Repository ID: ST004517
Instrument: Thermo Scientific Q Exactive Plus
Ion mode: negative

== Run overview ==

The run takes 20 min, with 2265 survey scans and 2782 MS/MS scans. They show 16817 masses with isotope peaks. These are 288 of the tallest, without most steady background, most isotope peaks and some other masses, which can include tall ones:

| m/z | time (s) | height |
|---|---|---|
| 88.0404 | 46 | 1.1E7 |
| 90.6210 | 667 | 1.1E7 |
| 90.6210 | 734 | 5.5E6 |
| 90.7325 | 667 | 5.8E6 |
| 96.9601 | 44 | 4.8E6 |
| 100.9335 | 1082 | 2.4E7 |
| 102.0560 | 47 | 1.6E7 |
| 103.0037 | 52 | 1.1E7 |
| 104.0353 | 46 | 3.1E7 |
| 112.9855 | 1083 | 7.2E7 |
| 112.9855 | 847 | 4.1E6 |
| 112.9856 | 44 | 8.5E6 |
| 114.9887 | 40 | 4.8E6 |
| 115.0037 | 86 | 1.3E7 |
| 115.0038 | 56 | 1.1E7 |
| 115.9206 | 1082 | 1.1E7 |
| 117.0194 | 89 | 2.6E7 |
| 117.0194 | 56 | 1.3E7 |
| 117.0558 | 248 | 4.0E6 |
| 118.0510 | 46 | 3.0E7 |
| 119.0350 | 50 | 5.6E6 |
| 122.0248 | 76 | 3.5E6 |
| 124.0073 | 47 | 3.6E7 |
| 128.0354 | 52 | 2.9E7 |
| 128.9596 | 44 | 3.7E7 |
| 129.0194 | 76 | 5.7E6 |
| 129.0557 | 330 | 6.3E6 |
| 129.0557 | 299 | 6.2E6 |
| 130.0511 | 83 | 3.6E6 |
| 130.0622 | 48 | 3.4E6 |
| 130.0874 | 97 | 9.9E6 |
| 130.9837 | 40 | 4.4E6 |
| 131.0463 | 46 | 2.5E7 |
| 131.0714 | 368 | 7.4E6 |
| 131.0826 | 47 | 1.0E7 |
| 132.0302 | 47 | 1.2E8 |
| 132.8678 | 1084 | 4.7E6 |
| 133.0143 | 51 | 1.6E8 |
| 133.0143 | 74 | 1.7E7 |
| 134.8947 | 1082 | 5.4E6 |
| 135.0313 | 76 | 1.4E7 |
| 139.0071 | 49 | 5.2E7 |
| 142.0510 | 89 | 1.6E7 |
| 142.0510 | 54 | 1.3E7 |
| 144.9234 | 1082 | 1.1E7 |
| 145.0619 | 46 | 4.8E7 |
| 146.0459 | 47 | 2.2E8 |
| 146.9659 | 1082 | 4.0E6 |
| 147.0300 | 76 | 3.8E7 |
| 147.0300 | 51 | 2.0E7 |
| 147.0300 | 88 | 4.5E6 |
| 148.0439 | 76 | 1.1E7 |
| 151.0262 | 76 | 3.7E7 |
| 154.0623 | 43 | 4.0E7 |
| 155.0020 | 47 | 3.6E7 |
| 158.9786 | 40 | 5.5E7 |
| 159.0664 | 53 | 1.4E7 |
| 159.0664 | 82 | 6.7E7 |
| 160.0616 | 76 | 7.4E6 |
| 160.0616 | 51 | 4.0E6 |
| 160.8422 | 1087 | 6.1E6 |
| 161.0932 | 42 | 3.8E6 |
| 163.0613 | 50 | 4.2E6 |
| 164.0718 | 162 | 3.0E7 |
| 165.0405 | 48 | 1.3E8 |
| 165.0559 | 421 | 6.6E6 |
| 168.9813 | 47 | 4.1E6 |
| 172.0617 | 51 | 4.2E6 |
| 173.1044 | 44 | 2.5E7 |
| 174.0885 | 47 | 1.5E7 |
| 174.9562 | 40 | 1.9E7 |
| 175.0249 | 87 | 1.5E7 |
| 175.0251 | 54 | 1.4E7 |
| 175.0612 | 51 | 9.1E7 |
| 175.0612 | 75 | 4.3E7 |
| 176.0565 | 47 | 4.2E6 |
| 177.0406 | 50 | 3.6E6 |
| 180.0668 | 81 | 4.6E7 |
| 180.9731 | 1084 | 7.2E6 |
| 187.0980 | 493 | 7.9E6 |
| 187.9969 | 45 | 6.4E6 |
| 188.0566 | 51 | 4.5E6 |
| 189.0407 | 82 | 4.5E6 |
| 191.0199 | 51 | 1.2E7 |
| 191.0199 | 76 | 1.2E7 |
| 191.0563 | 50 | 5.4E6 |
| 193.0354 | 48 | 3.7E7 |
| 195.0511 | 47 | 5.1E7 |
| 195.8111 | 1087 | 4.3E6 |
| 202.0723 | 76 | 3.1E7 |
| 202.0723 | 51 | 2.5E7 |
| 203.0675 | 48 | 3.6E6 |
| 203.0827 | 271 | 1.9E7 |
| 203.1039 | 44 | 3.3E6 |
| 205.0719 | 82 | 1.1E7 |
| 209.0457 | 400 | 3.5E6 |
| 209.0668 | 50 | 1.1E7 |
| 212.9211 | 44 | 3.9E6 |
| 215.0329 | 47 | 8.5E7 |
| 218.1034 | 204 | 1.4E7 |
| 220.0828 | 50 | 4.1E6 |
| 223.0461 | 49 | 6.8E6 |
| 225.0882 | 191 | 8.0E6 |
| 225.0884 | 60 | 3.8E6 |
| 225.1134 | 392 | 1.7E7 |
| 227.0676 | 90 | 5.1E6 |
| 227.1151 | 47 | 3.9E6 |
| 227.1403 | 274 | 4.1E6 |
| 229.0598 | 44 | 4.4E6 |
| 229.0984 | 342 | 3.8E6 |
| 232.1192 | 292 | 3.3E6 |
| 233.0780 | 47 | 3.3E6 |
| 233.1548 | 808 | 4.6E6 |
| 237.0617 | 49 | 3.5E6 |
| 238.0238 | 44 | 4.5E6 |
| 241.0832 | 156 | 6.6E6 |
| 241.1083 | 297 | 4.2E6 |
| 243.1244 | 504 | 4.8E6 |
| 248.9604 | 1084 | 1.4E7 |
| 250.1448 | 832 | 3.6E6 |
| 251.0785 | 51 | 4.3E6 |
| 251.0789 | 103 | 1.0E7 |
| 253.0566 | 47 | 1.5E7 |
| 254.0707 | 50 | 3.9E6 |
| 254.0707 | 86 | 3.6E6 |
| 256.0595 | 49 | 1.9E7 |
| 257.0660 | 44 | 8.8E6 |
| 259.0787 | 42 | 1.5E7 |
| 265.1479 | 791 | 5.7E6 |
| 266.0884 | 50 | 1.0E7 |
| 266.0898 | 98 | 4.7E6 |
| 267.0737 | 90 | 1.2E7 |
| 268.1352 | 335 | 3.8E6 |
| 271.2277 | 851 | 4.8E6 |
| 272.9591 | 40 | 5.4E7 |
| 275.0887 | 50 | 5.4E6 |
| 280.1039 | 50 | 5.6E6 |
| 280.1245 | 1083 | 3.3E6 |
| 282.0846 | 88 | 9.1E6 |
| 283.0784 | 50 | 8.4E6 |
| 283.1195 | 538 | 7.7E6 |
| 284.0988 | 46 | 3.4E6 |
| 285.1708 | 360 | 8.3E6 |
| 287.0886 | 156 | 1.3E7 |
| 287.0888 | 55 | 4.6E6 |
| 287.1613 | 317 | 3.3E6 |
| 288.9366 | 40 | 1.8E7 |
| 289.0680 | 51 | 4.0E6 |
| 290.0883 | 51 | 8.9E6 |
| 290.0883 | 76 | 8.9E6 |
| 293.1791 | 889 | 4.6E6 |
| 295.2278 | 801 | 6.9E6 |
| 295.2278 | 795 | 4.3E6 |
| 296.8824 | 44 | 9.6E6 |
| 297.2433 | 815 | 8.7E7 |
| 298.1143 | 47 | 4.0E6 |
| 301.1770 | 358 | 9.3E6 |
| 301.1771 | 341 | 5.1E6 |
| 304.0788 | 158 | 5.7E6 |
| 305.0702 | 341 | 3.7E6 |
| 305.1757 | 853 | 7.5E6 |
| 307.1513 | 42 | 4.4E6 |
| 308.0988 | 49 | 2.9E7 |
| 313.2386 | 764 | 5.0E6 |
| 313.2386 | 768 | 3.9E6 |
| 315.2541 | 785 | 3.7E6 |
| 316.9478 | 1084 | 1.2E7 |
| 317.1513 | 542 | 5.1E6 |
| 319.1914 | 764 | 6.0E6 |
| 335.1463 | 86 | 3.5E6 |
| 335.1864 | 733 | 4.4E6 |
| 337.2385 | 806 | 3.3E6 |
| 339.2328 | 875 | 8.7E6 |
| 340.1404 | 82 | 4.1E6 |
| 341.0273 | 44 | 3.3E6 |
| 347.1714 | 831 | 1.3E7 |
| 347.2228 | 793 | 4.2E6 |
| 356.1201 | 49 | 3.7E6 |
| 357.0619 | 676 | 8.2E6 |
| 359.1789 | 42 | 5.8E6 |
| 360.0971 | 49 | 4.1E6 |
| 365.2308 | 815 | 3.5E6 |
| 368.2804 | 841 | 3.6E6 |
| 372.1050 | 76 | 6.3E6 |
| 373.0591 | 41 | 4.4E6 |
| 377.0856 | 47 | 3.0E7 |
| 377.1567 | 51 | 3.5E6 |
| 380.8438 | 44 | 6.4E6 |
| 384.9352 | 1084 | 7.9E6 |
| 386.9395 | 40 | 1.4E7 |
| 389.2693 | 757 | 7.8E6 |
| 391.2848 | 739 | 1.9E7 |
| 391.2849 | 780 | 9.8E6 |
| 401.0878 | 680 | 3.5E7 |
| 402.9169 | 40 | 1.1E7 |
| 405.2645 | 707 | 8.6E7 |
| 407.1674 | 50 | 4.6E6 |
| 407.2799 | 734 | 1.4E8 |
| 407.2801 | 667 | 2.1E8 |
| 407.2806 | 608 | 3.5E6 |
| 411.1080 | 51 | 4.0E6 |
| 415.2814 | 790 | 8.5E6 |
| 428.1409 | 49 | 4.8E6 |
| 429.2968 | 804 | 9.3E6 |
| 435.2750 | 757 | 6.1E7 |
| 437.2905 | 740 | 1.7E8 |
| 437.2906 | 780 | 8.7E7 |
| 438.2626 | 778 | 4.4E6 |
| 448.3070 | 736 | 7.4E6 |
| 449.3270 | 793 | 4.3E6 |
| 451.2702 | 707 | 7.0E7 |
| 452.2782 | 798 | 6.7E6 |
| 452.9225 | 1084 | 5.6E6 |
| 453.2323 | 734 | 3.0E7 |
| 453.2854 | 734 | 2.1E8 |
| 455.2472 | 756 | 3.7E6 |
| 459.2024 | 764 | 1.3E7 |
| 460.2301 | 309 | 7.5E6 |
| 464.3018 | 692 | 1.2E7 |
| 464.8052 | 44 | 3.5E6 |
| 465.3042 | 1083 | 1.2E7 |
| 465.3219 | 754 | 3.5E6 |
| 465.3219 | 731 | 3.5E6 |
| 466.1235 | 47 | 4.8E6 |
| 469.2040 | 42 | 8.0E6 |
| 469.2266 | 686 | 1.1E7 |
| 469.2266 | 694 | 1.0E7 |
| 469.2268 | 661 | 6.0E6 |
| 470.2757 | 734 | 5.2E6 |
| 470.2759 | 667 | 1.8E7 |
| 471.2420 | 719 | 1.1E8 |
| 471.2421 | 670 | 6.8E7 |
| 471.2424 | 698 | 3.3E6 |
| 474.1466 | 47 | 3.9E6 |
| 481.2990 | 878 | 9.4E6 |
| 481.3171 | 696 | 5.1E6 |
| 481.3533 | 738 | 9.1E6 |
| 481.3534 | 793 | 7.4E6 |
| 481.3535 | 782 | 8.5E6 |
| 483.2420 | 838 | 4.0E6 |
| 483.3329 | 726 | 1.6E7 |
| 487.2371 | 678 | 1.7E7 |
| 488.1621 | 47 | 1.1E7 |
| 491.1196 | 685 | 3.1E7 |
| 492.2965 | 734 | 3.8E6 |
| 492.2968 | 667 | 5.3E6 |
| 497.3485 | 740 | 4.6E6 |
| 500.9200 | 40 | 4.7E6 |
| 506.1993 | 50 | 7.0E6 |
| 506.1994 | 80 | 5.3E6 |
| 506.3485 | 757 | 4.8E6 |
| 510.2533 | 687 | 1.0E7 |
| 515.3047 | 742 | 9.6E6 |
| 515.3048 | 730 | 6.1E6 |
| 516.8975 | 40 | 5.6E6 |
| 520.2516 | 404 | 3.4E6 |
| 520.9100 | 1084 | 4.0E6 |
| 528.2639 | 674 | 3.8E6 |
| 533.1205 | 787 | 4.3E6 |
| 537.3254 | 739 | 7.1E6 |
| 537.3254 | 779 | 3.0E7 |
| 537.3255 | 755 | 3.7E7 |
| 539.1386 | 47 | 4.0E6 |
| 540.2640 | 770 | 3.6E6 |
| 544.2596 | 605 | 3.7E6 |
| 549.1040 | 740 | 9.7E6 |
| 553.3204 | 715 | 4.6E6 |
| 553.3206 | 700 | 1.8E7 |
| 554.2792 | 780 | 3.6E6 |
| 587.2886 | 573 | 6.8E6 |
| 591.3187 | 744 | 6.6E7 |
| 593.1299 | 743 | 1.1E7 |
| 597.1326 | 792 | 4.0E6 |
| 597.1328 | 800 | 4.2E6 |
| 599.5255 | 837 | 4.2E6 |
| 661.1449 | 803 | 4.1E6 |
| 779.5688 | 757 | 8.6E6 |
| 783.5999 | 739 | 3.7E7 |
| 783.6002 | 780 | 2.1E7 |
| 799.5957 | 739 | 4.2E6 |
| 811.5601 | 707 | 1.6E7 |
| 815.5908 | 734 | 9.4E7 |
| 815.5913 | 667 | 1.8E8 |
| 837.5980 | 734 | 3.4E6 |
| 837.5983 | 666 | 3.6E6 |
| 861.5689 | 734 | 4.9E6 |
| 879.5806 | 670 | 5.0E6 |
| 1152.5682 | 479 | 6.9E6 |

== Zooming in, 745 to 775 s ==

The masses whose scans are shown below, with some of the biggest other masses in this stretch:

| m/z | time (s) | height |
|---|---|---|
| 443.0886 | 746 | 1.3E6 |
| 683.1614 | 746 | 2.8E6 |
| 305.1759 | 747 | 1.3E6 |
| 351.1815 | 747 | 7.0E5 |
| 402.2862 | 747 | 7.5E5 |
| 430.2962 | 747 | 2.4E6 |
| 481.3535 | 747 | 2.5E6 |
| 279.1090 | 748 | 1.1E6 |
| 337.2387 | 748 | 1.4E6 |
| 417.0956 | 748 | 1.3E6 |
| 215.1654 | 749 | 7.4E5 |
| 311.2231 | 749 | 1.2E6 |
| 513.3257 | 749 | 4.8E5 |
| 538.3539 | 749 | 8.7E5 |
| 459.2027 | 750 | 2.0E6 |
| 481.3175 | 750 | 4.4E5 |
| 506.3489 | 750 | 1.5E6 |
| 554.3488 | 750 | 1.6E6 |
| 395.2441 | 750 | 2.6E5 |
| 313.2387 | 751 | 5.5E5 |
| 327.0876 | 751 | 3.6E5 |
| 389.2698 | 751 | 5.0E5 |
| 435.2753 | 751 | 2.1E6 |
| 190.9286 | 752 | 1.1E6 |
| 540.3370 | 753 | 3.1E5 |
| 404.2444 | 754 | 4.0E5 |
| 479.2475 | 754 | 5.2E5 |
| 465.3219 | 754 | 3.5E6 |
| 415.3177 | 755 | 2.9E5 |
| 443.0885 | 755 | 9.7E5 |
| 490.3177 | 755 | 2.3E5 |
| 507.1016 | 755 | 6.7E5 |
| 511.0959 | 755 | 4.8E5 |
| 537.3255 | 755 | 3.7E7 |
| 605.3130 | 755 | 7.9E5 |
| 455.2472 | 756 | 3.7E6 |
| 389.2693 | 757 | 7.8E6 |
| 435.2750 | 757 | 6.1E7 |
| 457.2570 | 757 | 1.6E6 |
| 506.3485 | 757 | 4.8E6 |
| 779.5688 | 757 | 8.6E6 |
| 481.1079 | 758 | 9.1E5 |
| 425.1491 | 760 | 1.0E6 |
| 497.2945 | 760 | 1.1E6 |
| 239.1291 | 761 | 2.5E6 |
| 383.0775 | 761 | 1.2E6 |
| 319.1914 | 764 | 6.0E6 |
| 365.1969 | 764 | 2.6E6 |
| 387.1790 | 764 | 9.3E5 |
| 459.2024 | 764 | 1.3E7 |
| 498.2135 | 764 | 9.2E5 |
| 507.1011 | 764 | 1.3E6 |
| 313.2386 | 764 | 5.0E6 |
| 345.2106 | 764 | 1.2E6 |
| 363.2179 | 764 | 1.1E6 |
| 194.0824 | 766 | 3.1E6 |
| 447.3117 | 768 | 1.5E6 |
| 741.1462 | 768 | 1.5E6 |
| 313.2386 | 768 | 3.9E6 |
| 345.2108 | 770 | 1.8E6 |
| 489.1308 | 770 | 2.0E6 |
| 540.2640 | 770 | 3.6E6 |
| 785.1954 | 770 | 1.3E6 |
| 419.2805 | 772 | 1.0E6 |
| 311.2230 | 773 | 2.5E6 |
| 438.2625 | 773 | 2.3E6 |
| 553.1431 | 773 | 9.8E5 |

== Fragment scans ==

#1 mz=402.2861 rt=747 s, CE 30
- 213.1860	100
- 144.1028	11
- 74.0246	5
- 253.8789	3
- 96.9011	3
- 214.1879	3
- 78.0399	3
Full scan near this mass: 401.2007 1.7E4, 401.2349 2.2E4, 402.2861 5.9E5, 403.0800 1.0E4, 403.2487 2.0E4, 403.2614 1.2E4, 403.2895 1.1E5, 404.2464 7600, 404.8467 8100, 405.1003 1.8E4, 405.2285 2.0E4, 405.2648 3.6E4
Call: Ion formula C21H40NO6-; adduct and structure open. Likely class: Fatty Acyls.
Peak formulas, by exact mass:
- 213.1860: C13H25O2-
- 144.1028: C7H14NO2-
- 74.0246: C2H4NO2-

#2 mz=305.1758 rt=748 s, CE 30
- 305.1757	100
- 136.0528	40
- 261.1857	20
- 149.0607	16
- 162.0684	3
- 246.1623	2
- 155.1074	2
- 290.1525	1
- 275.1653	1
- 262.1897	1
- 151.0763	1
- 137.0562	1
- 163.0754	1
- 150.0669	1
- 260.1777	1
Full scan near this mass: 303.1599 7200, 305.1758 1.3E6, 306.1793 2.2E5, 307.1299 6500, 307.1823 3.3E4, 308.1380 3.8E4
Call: Ion formula C18H25O4-; adduct and structure open.
Peak formulas, by exact mass:
- 305.1757: precursor
- 261.1857: C17H25O2-
- 155.1074: C9H15O2-
- 149.0607: C9H9O2-
- 136.0528: C8H8O2-•

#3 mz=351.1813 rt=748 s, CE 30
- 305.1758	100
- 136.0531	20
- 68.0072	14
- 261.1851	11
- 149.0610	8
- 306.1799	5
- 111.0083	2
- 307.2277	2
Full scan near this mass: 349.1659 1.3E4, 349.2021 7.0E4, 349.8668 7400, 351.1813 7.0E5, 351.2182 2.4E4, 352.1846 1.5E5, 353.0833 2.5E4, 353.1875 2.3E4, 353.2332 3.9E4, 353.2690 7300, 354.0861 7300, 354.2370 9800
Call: Ion formula C19H27O6-; adduct and structure open.
Peak formulas, by exact mass:
- 305.1758: C18H25O4-
- 261.1851: C17H25O2-
- 149.0610: C9H9O2-
- 136.0531: C8H8O2-•

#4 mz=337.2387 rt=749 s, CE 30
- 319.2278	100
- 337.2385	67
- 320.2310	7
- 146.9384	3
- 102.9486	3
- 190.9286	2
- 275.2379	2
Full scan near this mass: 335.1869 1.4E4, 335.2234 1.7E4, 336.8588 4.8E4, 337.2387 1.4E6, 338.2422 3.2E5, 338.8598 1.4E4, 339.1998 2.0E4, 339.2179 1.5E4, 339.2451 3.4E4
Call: C20H33O4-; most likely C20H34O4 as [M-H]-. No structure assigned.
Peak formulas, by exact mass:
- 337.2385: precursor
- 319.2278: C20H31O3-

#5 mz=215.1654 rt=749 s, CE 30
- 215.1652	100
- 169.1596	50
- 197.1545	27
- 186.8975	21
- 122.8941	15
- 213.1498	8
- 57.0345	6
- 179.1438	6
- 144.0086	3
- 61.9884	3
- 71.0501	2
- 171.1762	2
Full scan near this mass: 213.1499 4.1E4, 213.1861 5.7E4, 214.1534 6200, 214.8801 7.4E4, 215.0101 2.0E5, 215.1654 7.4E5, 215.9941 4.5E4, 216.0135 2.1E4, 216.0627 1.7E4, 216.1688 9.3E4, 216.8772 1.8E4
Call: Ion formula C12H23O3-; adduct and structure open.
Peak formulas, by exact mass:
- 215.1652: precursor
- 197.1545: C12H21O2-
- 179.1438: C12H19O-
- 169.1596: C11H21O-
- 71.0501: C4H7O-
- 57.0345: C3H5O-

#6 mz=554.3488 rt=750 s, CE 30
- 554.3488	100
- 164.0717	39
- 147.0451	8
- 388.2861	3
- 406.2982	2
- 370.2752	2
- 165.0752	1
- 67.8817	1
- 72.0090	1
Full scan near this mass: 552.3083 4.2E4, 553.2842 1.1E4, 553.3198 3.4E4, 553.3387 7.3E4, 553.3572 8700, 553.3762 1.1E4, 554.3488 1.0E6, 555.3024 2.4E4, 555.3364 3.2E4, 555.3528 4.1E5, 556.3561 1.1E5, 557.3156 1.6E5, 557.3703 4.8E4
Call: C33H49NO6, seen as [M-H]-. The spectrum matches Phe-CA, CC(CCC(=O)NC(Cc1ccccc1)C(=O)O)C1CCC2C3C(O)CC4CC(O)CCC4(C)C3CC(O)C12C (MSI level 2). Could also be Phe-gMCA (CC(CCC(=O)NC(Cc1ccccc1)C(=O)O)C1CCC2C3C(O)C(O)C4CC(O)CCC4(C)C3CCC12C).
Peak formulas, by exact mass:
- 554.3488: precursor
- 388.2861: C24H38NO3-
- 370.2752: C24H36NO2-
- 164.0717: C9H10NO2-
- 147.0451: C9H7O2-

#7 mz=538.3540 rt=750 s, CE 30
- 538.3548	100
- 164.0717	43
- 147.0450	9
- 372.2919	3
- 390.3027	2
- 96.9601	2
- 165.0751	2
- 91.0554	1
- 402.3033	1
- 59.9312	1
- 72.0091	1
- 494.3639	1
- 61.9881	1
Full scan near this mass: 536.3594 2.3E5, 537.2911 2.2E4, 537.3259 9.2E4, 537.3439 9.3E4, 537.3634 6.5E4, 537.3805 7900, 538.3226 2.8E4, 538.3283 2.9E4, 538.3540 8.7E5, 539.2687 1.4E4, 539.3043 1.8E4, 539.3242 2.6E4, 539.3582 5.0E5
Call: Level 2: Phenylalanine conjugated chenodeoxycholic acid | C33H49NO5 | [M-H]- | C(CC(=O)NC(Cc1ccccc1)C(=O)O)C(C)C1CCC2C3C(O)CC4CC(O)CCC4(C)C3CCC12C Ambiguous: Phe-HDCA (CC(CCC(=O)NC(Cc1ccccc1)C(=O)O)C1CCC2C3CC(O)C4CC(O)CCC4(C)C3CCC12C) fits too. Class: Lipids and lipid-like molecules / Steroids and steroid derivatives.
Peak formulas, by exact mass:
- 538.3548: precursor
- 494.3639: C32H48NO3-
- 372.2919: C24H38NO2-
- 164.0717: C9H10NO2-
- 147.0450: C9H7O2-

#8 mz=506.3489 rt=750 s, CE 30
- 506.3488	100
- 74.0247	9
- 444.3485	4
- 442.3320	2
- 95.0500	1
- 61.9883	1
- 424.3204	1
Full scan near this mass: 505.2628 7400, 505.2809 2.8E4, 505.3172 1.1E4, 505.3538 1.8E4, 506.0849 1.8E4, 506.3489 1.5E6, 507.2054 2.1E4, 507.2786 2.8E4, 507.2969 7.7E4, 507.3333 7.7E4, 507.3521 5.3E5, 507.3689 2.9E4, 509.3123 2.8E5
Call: C29H48NO6-; most likely C29H49NO6 as [M-H]-. No structure assigned. Likely class: Steroids and steroid derivatives.
Peak formulas, by exact mass:
- 506.3488: precursor
- 444.3485: C28H46NO3-
- 442.3320: C28H44NO3-
- 424.3204: C28H42NO2-
- 95.0500: C6H7O-
- 74.0247: C2H4NO2-

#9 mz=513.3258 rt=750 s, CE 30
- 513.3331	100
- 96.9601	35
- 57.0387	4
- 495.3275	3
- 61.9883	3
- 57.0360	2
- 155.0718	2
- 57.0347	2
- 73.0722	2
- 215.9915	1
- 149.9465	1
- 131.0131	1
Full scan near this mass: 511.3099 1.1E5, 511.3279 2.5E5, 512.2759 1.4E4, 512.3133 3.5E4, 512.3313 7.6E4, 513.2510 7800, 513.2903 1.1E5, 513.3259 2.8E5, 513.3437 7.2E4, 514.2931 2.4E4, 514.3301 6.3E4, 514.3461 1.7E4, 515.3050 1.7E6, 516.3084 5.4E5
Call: Tentative composition C28H47O8-. What was isolated is the M+2 isotope of that ion.

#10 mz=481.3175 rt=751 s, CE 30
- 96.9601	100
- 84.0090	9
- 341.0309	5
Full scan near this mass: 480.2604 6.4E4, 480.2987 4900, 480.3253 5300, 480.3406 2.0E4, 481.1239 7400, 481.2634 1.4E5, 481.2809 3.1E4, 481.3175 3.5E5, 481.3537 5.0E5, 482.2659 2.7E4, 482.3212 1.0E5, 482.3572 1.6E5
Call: Ion formula C27H45O7-; adduct and structure open. A better scan would help confirm this. Some main peaks are unassigned, so the spectrum may be mixed. The spectrum may be mixed.

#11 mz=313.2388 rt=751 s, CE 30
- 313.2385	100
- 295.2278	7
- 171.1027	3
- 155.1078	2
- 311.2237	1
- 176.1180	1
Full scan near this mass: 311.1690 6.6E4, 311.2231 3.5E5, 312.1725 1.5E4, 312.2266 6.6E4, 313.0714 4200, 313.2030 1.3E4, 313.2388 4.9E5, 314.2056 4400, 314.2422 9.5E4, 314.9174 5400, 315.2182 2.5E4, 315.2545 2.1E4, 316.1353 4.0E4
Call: [M-H]- of C18H34O4; a weak lead is 8-[3-(2-hydroxyoctyl)oxiran-2-yl]octanoic acid, CCCCCCC(O)CC1OC1CCCCCCCC(=O)O or something close to it.
Possible structures for C18H34O4 [M-H]- (probability):
- 8-[3-(2-hydroxyoctyl)oxiran-2-yl]octanoic acid, CCCCCCC(O)CC1OC1CCCCCCCC(=O)O, p=11%
- 18-hydroxy-(9,10)-epoxy-octadecanoate, O=C(O)CCCCCCCC1OC1CCCCCCCCO, p=4%
- CCCCCC(O)CCC1OC1CCCCCCCC(=O)O (in silico), p=4%
- 8-hydroxy-8-(3-octyloxiran-2-yl)octanoic acid, CCCCCCCCC1OC1C(O)CCCCCCC(=O)O, p=3%
- not listed, p=78%
Peak formulas, by exact mass:
- 313.2385: precursor
- 295.2278: C18H31O3-
- 171.1027: C9H15O3-
- 155.1078: C9H15O2-

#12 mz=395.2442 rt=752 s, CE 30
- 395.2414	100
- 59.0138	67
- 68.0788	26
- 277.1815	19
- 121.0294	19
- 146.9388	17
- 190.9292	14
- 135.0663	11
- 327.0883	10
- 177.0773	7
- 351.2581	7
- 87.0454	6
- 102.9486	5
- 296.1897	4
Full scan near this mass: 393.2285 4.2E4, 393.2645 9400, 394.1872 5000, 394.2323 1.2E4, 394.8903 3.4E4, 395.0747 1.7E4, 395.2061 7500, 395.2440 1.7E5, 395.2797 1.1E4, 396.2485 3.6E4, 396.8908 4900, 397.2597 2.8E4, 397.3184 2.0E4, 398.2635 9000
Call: Ion formula C22H35O6-; adduct and structure open.
Peak formulas, by exact mass:
- 395.2414: precursor
- 277.1815: C17H25O3-
- 177.0773: C7H13O5-
- 135.0663: C5H11O4-
- 121.0294: C7H5O2-
- 87.0454: C4H7O2-
- 59.0138: C2H3O2-

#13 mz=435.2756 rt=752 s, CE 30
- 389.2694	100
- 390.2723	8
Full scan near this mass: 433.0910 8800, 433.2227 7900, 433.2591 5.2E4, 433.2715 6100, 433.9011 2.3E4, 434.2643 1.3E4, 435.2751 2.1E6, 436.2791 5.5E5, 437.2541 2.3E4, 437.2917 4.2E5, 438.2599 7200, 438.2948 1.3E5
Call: Ion formula C25H39O6-; adduct and structure open. Likely class: Steroids and steroid derivatives.
Peak formulas, by exact mass:
- 389.2694: C24H37O4-

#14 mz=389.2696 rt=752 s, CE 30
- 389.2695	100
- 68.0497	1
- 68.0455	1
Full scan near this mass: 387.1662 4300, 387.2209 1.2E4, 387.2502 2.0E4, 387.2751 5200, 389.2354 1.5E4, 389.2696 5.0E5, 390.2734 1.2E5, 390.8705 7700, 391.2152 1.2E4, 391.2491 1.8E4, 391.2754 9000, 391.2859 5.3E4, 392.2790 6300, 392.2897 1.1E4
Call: Comes out with scan 13, which has this ion among its fragments, so it may be a piece broken off in the ion source. Without that clue: Ion formula C24H37O4-; adduct and structure open. This ion alone may not settle the call.

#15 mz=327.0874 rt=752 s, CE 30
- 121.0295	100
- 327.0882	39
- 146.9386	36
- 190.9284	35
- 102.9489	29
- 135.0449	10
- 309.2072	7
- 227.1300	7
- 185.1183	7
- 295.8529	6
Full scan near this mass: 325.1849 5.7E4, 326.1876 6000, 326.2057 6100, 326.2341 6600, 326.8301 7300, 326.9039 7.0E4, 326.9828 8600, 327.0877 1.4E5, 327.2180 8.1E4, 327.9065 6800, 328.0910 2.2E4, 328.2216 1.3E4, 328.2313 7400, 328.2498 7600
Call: Ion formula C18H15O6-; adduct and structure open. Possibly formed in the source. The spectrum may be mixed.

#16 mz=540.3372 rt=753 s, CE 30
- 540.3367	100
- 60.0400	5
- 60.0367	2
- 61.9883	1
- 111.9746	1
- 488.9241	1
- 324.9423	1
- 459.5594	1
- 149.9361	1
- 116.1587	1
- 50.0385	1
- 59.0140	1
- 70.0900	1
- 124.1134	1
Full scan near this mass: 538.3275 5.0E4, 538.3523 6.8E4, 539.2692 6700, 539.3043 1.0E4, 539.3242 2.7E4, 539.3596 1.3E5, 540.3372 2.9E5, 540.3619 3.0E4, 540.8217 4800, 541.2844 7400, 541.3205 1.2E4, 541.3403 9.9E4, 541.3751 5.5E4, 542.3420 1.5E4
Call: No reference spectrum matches. No formula scored well.

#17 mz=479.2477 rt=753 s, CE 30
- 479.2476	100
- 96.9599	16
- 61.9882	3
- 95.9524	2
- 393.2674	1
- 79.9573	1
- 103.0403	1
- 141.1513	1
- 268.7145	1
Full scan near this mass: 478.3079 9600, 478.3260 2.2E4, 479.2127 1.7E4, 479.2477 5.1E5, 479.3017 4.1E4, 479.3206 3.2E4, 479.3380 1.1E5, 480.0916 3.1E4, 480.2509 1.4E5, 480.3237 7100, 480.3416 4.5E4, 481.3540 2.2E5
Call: Tentative composition C26H39O6S-.
Peak formulas, by exact mass:
- 479.2476: precursor
- 103.0403: C4H7O3-
- 96.9599: HO4S-

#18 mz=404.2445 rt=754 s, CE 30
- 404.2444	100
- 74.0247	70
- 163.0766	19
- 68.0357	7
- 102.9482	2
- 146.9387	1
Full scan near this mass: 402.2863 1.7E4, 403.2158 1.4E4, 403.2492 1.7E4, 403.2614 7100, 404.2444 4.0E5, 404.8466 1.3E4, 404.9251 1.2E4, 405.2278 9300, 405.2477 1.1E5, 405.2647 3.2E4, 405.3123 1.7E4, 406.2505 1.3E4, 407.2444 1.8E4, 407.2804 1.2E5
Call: Tentative composition C23H34NO5-.
Peak formulas, by exact mass:
- 404.2444: precursor
- 163.0766: C10H11O2-
- 74.0247: C2H4NO2-

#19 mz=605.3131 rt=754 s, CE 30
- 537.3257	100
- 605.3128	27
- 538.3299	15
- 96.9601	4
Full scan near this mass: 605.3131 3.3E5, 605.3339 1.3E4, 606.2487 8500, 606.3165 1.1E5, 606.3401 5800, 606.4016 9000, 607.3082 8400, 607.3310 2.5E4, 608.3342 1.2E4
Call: Tentative composition C31H50NaO8S-. This ion alone may not settle the call.
Peak formulas, by exact mass:
- 605.3128: precursor
- 537.3257: C30H49O6S-
- 96.9601: HO4S-

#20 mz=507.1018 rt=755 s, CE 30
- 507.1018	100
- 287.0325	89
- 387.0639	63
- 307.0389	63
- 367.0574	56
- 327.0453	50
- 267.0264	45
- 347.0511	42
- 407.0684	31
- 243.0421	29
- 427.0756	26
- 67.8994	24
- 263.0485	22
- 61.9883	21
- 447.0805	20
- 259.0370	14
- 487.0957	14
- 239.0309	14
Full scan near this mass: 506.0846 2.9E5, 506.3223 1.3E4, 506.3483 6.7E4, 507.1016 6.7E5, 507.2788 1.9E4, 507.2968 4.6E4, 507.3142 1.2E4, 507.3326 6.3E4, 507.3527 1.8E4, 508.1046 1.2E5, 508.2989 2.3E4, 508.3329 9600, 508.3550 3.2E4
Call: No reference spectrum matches. No formula scored well. Precursor loses HF to 487.0957, C2H4O2 to 447.0805.

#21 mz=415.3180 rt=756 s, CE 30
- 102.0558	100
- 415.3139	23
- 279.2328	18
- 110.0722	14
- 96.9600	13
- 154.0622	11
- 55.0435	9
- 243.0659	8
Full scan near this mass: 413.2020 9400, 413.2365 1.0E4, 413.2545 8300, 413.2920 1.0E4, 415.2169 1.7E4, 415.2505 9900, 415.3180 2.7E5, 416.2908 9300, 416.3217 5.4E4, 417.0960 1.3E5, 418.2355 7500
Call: Tentative composition C22H43N2O5-. This ion alone may not settle the call.
Peak formulas, by exact mass:
- 415.3139: precursor
- 279.2328: C18H31O2-
- 102.0558: C4H8NO2-

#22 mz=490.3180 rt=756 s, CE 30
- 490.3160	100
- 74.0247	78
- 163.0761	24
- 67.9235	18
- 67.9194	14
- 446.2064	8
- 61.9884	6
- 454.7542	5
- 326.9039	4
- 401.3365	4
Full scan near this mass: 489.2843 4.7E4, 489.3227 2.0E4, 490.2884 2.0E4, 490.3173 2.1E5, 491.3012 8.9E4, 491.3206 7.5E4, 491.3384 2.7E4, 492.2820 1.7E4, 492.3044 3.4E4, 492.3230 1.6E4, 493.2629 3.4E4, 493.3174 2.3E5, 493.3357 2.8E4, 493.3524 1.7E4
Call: Tentative composition C28H44NO6-.
Peak formulas, by exact mass:
- 490.3160: precursor
- 163.0761: C10H11O2-
- 74.0247: C2H4NO2-

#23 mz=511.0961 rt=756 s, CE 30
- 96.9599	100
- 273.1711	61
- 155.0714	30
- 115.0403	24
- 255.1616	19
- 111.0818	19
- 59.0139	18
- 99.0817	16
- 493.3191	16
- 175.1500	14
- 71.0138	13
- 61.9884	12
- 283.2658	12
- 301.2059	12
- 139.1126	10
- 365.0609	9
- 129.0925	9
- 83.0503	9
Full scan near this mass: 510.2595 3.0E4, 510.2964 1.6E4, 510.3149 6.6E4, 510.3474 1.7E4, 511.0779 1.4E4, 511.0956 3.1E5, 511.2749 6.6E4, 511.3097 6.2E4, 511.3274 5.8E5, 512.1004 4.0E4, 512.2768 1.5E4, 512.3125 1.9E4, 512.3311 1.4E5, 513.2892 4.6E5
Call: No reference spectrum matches. No formula scored well. The spectrum may be mixed.

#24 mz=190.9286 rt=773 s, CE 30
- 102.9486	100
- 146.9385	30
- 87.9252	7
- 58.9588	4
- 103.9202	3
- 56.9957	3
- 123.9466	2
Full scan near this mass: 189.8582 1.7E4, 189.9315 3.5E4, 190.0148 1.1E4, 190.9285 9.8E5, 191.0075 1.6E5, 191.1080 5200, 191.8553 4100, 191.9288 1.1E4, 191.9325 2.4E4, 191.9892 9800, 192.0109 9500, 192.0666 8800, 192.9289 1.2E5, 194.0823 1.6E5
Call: Likely inorganic or metal-containing ion.

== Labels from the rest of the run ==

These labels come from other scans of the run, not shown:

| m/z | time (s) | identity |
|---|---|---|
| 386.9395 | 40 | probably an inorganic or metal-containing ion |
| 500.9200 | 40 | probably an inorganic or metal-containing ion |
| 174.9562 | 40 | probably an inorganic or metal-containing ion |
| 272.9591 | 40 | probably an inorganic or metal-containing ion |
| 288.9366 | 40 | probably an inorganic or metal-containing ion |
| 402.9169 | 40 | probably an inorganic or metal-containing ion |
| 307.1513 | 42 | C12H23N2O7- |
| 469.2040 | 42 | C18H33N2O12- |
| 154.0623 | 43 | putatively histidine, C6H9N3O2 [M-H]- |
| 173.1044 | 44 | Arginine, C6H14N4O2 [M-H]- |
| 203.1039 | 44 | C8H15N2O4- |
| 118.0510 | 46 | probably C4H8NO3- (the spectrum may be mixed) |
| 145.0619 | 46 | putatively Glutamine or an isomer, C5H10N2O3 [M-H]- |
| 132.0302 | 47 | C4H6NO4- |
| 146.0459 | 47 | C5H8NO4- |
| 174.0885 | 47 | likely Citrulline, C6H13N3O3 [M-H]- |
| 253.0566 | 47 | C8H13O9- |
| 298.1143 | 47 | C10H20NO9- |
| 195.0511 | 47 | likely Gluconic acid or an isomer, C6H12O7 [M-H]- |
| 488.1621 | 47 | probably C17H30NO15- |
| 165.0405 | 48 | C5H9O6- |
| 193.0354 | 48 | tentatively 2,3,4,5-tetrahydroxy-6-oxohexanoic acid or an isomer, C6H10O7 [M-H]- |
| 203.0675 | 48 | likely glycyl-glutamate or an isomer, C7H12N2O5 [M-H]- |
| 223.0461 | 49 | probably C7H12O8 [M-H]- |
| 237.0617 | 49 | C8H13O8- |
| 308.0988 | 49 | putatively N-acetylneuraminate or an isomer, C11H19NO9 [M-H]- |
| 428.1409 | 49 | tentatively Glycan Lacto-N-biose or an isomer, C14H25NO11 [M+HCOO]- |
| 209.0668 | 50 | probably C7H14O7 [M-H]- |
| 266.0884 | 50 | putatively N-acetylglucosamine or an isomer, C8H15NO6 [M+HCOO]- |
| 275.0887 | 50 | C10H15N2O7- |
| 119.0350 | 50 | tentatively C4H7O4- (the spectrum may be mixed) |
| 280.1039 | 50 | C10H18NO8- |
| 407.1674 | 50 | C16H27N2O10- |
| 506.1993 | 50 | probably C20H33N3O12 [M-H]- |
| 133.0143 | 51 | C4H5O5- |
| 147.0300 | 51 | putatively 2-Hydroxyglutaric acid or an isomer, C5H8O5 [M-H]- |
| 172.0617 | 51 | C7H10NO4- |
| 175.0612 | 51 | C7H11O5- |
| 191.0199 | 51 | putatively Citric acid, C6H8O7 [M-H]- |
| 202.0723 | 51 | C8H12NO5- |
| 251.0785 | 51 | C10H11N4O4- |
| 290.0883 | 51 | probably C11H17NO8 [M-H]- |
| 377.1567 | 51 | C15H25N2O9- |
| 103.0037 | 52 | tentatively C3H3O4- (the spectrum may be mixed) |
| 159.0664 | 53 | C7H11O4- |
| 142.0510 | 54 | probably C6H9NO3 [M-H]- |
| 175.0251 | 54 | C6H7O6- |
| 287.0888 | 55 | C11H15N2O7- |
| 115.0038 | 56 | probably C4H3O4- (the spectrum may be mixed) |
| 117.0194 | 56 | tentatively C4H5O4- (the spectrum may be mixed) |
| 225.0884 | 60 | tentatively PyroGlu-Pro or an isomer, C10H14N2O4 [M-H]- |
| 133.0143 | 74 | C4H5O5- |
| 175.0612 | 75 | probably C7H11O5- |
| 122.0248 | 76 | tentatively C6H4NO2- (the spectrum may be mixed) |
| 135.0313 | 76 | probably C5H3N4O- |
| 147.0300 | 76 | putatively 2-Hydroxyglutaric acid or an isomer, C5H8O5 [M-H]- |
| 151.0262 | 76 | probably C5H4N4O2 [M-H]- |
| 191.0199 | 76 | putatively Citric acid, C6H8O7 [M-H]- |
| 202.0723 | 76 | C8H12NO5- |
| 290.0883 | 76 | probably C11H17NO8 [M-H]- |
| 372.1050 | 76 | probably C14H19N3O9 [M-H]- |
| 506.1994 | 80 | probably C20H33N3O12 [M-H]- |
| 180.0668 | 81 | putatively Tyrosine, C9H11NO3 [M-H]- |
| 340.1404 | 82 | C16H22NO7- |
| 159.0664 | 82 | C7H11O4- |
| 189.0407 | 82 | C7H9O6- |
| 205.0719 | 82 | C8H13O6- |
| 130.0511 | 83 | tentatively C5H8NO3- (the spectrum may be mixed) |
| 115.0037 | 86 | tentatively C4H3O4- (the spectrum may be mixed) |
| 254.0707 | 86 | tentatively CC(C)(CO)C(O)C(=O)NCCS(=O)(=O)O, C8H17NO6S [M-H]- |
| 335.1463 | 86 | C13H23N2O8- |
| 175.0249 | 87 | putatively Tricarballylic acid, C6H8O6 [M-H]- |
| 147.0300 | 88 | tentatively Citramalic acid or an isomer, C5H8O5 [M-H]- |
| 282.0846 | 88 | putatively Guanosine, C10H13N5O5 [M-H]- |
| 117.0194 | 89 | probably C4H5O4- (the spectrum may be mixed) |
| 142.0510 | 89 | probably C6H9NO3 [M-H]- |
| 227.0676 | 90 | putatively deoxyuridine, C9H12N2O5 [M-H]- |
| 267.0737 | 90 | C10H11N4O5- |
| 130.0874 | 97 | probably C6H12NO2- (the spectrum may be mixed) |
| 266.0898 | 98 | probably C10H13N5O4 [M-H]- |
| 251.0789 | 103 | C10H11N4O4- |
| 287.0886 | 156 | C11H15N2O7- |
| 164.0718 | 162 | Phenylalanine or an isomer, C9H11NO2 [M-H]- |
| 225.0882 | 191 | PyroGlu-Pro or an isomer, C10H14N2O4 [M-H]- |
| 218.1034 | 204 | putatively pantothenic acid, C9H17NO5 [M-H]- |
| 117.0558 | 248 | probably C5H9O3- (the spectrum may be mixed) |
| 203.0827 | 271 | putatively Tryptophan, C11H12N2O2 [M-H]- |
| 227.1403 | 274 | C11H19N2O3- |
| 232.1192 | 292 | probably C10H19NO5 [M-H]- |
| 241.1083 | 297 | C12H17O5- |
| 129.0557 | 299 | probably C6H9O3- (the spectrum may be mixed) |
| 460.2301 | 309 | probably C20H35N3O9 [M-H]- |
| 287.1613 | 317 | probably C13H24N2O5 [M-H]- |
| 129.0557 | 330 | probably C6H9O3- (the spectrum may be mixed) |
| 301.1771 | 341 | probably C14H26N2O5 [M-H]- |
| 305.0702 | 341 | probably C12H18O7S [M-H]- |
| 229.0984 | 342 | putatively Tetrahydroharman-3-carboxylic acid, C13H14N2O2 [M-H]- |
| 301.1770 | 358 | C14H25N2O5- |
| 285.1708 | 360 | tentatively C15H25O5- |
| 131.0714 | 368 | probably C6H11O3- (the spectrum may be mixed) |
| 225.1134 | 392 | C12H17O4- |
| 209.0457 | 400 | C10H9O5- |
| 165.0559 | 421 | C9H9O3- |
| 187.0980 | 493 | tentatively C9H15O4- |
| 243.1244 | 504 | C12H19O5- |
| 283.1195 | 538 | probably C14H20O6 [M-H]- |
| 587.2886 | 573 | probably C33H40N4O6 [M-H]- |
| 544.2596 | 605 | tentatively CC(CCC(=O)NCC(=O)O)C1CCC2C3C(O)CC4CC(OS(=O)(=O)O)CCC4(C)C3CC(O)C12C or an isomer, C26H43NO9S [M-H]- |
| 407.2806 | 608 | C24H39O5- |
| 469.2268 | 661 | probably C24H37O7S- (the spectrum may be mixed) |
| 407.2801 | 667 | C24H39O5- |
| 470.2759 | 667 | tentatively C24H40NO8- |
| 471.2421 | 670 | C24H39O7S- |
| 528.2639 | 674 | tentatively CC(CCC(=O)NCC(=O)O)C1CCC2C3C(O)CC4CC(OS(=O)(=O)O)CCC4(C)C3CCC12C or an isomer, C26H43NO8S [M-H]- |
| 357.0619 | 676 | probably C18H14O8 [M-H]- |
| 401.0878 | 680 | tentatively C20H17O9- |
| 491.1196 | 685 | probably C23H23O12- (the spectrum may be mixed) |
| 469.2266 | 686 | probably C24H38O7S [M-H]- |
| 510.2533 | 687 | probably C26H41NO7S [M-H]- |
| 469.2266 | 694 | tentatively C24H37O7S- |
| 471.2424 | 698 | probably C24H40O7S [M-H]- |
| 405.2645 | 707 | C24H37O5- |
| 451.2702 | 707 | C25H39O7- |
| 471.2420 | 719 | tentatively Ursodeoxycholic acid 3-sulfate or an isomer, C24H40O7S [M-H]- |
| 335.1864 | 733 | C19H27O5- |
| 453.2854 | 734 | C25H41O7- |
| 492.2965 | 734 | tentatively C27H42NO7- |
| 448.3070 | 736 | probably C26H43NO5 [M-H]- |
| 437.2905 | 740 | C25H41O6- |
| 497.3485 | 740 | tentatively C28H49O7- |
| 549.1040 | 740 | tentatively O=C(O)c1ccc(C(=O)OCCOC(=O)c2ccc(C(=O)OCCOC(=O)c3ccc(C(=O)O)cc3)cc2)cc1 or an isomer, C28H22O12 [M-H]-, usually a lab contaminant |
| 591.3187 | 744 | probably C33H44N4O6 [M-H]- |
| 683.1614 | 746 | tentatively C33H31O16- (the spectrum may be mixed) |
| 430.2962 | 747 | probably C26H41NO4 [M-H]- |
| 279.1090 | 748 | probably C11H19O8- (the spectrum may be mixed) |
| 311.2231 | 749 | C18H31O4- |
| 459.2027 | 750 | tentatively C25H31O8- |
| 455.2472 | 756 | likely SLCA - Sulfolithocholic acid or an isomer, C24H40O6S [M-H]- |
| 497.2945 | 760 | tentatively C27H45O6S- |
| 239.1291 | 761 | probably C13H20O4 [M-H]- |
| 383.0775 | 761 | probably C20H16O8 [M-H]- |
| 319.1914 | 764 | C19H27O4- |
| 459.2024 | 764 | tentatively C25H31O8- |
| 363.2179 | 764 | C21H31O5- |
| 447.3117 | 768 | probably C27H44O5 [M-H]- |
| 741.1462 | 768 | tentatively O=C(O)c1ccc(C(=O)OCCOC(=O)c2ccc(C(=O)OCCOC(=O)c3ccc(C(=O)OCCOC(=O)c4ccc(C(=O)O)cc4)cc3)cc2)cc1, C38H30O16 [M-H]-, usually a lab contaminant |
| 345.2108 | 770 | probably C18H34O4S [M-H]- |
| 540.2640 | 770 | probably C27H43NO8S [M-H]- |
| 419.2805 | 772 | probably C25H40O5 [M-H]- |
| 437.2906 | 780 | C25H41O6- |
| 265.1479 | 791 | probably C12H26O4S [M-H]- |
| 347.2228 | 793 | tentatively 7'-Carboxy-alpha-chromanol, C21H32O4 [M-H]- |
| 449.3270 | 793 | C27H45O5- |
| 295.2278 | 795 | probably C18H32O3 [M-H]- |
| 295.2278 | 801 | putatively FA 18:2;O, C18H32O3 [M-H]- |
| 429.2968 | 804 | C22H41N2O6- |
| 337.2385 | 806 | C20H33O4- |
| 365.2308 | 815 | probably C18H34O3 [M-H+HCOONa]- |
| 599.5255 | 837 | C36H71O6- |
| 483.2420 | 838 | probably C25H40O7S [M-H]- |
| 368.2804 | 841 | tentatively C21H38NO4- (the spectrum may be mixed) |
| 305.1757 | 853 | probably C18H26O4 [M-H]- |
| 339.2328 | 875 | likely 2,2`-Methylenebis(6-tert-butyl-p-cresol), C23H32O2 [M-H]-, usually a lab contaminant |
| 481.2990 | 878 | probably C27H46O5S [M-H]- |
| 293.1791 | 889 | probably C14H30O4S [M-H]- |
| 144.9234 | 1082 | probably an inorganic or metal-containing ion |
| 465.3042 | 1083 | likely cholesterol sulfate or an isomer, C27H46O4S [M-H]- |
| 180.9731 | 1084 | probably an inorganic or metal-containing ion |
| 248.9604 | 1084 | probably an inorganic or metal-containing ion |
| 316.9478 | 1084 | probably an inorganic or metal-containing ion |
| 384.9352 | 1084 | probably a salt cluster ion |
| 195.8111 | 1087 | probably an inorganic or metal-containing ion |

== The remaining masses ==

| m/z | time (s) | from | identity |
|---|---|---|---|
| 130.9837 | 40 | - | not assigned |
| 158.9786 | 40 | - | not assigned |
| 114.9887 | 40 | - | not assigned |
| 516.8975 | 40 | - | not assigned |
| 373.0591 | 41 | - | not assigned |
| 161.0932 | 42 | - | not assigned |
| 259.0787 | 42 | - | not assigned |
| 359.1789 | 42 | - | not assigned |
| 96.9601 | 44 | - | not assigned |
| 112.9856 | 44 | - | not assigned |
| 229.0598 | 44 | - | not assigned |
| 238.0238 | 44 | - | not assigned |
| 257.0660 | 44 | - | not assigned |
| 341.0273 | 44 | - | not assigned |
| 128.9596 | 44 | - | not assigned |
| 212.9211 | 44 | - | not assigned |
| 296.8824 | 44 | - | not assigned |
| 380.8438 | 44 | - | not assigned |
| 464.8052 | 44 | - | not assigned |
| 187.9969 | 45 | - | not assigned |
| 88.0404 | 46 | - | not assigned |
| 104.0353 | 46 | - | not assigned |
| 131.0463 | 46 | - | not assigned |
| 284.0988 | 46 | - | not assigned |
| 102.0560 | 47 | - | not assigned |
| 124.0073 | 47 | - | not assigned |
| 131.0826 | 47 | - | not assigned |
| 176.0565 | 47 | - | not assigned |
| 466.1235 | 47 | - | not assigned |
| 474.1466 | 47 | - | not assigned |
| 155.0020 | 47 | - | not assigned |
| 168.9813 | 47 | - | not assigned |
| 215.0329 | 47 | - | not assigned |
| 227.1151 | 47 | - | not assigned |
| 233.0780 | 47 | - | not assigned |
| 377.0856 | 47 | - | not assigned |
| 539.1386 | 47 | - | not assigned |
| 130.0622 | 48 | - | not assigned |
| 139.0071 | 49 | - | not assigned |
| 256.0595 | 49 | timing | probably [M+Cl]- of the molecule that gives 266.0884 (putatively N-acetylglucosamine or an isomer) |
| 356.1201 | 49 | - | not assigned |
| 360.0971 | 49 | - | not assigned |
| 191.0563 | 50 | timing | probably [M-H-H2O]- of the molecule that gives 209.0668 (C7H14O7) |
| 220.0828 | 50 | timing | probably [M-H]- of the molecule that gives 266.0884 (putatively N-acetylglucosamine or an isomer) |
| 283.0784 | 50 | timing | probably [M+NO3]- of the molecule that gives 266.0884 (putatively N-acetylglucosamine or an isomer) |
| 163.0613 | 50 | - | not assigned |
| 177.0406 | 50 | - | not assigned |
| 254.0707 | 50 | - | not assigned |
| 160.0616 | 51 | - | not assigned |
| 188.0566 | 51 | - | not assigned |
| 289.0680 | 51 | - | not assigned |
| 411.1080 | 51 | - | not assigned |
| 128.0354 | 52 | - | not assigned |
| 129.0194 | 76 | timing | probably [M-H-H2O]- of the molecule that gives 147.0300 (putatively 2-Hydroxyglutaric acid or an isomer) |
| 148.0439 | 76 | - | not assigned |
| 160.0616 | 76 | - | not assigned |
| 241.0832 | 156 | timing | probably [M-H]- of the molecule that gives 287.0886 (C10H14N2O5) |
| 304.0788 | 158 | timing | probably [M+NO3]- of the molecule that gives 287.0886 (C10H14N2O5) |
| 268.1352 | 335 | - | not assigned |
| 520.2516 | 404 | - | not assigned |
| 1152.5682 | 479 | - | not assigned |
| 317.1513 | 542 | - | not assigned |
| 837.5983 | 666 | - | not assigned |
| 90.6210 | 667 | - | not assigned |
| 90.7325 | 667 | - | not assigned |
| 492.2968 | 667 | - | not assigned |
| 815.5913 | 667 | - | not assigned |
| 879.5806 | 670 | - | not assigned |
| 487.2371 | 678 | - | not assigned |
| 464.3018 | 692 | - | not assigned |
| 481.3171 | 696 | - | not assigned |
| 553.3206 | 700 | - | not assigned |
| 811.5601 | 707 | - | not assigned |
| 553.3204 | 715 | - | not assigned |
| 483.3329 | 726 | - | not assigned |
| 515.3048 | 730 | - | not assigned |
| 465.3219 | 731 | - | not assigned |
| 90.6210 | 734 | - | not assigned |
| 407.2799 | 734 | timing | probably [M-H]- of the molecule that gives 453.2854 (C24H40O5) |
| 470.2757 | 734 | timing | probably [M+NO3]- of the molecule that gives 453.2854 (C24H40O5) |
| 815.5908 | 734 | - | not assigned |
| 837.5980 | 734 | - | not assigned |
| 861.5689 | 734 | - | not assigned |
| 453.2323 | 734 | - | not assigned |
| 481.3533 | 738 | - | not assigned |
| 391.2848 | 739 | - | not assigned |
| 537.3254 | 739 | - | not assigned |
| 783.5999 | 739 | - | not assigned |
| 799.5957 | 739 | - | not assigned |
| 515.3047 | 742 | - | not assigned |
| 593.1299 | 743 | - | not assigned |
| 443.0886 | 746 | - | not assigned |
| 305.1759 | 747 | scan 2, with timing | C18H25O4-, probably an in-source fragment of the molecule that gives 351.1815 (C19H27O6-) |
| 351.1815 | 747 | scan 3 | C19H27O6- |
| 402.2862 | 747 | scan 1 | C21H40NO6- |
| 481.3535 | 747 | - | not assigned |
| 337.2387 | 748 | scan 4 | probably C20H34O4 [M-H]- |
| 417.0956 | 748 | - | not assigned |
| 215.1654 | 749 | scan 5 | C12H23O3- |
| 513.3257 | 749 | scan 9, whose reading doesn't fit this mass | not assigned |
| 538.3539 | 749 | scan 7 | putatively Phenylalanine conjugated chenodeoxycholic acid or an isomer, C33H49NO5 [M-H]- |
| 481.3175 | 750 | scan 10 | probably C27H45O7- (the spectrum may be mixed) |
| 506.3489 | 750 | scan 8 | probably C29H49NO6 [M-H]- |
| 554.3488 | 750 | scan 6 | putatively Phe-CA or an isomer, C33H49NO6 [M-H]- |
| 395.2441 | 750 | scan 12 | C22H35O6- |
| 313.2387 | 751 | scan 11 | tentatively 8-[3-(2-hydroxyoctyl)oxiran-2-yl]octanoic acid or an isomer, C18H34O4 [M-H]- |
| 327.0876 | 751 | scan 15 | probably C18H15O6- (the spectrum may be mixed) |
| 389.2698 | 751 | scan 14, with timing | C24H37O4-, probably an in-source fragment of the molecule that gives 435.2753 (C25H39O6-) |
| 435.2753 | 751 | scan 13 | C25H39O6- |
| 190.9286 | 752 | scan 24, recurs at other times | probably an inorganic or metal-containing ion (perhaps background, or a peak's tail) |
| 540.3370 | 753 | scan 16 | not assigned |
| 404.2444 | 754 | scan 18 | tentatively C23H34NO5- |
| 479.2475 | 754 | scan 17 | tentatively C26H39O6S- |
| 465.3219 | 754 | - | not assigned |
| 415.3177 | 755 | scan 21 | tentatively C22H43N2O5- |
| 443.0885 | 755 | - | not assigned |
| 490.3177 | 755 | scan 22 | tentatively C28H44NO6- |
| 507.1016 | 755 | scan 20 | not assigned |
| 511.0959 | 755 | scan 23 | not assigned |
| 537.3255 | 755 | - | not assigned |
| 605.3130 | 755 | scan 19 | tentatively C31H50NaO8S- |
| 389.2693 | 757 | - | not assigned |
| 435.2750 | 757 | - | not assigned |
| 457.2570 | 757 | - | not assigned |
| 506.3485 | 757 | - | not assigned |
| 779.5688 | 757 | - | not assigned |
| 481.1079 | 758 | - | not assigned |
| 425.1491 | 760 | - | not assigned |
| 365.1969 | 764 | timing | probably [M+HCOO]- of the molecule that gives 319.1914 (C19H28O4) |
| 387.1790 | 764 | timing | probably [M-H+HCOONa]- of the molecule that gives 319.1914 (C19H28O4) |
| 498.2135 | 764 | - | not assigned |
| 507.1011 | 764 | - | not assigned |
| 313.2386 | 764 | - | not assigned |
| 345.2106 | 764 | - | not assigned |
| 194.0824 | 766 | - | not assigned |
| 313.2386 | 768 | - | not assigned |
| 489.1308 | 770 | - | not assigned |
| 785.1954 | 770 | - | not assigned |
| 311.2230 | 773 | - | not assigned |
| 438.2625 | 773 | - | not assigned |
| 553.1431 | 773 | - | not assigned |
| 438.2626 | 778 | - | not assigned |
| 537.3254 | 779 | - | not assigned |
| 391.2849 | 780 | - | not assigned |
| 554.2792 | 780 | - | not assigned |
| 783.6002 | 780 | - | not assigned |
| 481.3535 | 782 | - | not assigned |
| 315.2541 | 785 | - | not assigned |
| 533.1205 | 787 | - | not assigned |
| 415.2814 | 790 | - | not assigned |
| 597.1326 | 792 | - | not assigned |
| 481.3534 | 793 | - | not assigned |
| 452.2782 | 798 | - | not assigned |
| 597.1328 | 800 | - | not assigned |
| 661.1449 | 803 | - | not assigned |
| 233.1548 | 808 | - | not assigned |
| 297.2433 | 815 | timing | probably [M-H]- of the molecule that gives 365.2308 (C18H34O3) |
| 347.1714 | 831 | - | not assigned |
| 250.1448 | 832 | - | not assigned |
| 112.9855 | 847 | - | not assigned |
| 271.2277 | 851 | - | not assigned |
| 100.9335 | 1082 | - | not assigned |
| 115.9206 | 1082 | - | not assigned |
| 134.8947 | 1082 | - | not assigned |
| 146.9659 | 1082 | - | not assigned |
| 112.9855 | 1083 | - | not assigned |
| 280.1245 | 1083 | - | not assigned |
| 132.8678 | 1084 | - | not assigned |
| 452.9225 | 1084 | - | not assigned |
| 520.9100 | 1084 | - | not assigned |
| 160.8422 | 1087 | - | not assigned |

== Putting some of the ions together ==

- At 50 s, 4 masses probably come from one molecule, putatively N-acetylglucosamine or an isomer (C8H15NO6): 266.0884 [M+HCOO]-, 220.0828 [M-H]-, 256.0595 [M+Cl]- and 283.0784 [M+NO3]-.
- At 50 s, 2 masses probably come from one molecule, C7H14O7: 209.0668 [M-H]- and 191.0563 [M-H-H2O]-.
- At 76 s, 2 masses probably come from one molecule, putatively 2-Hydroxyglutaric acid or an isomer (C5H8O5): 147.0300 [M-H]- and 129.0194 [M-H-H2O]-.
- At 156 s, 3 masses probably come from one molecule, C10H14N2O5: 287.0886 [M+HCOO]-, 241.0832 [M-H]- and 304.0788 [M+NO3]-.
- At 734 s, 3 masses probably come from one molecule, C24H40O5: 453.2854 [M+HCOO]-, 407.2799 [M-H]- and 470.2757 [M+NO3]-.
- At 764 s, 3 masses probably come from one molecule, C19H28O4: 319.1914 [M-H]-, 365.1969 [M+HCOO]- and 387.1790 [M-H+HCOONa]-.
- At 815 s, 2 masses probably come from one molecule, C18H34O3: 365.2308 [M-H+HCOONa]- and 297.2433 [M-H]-.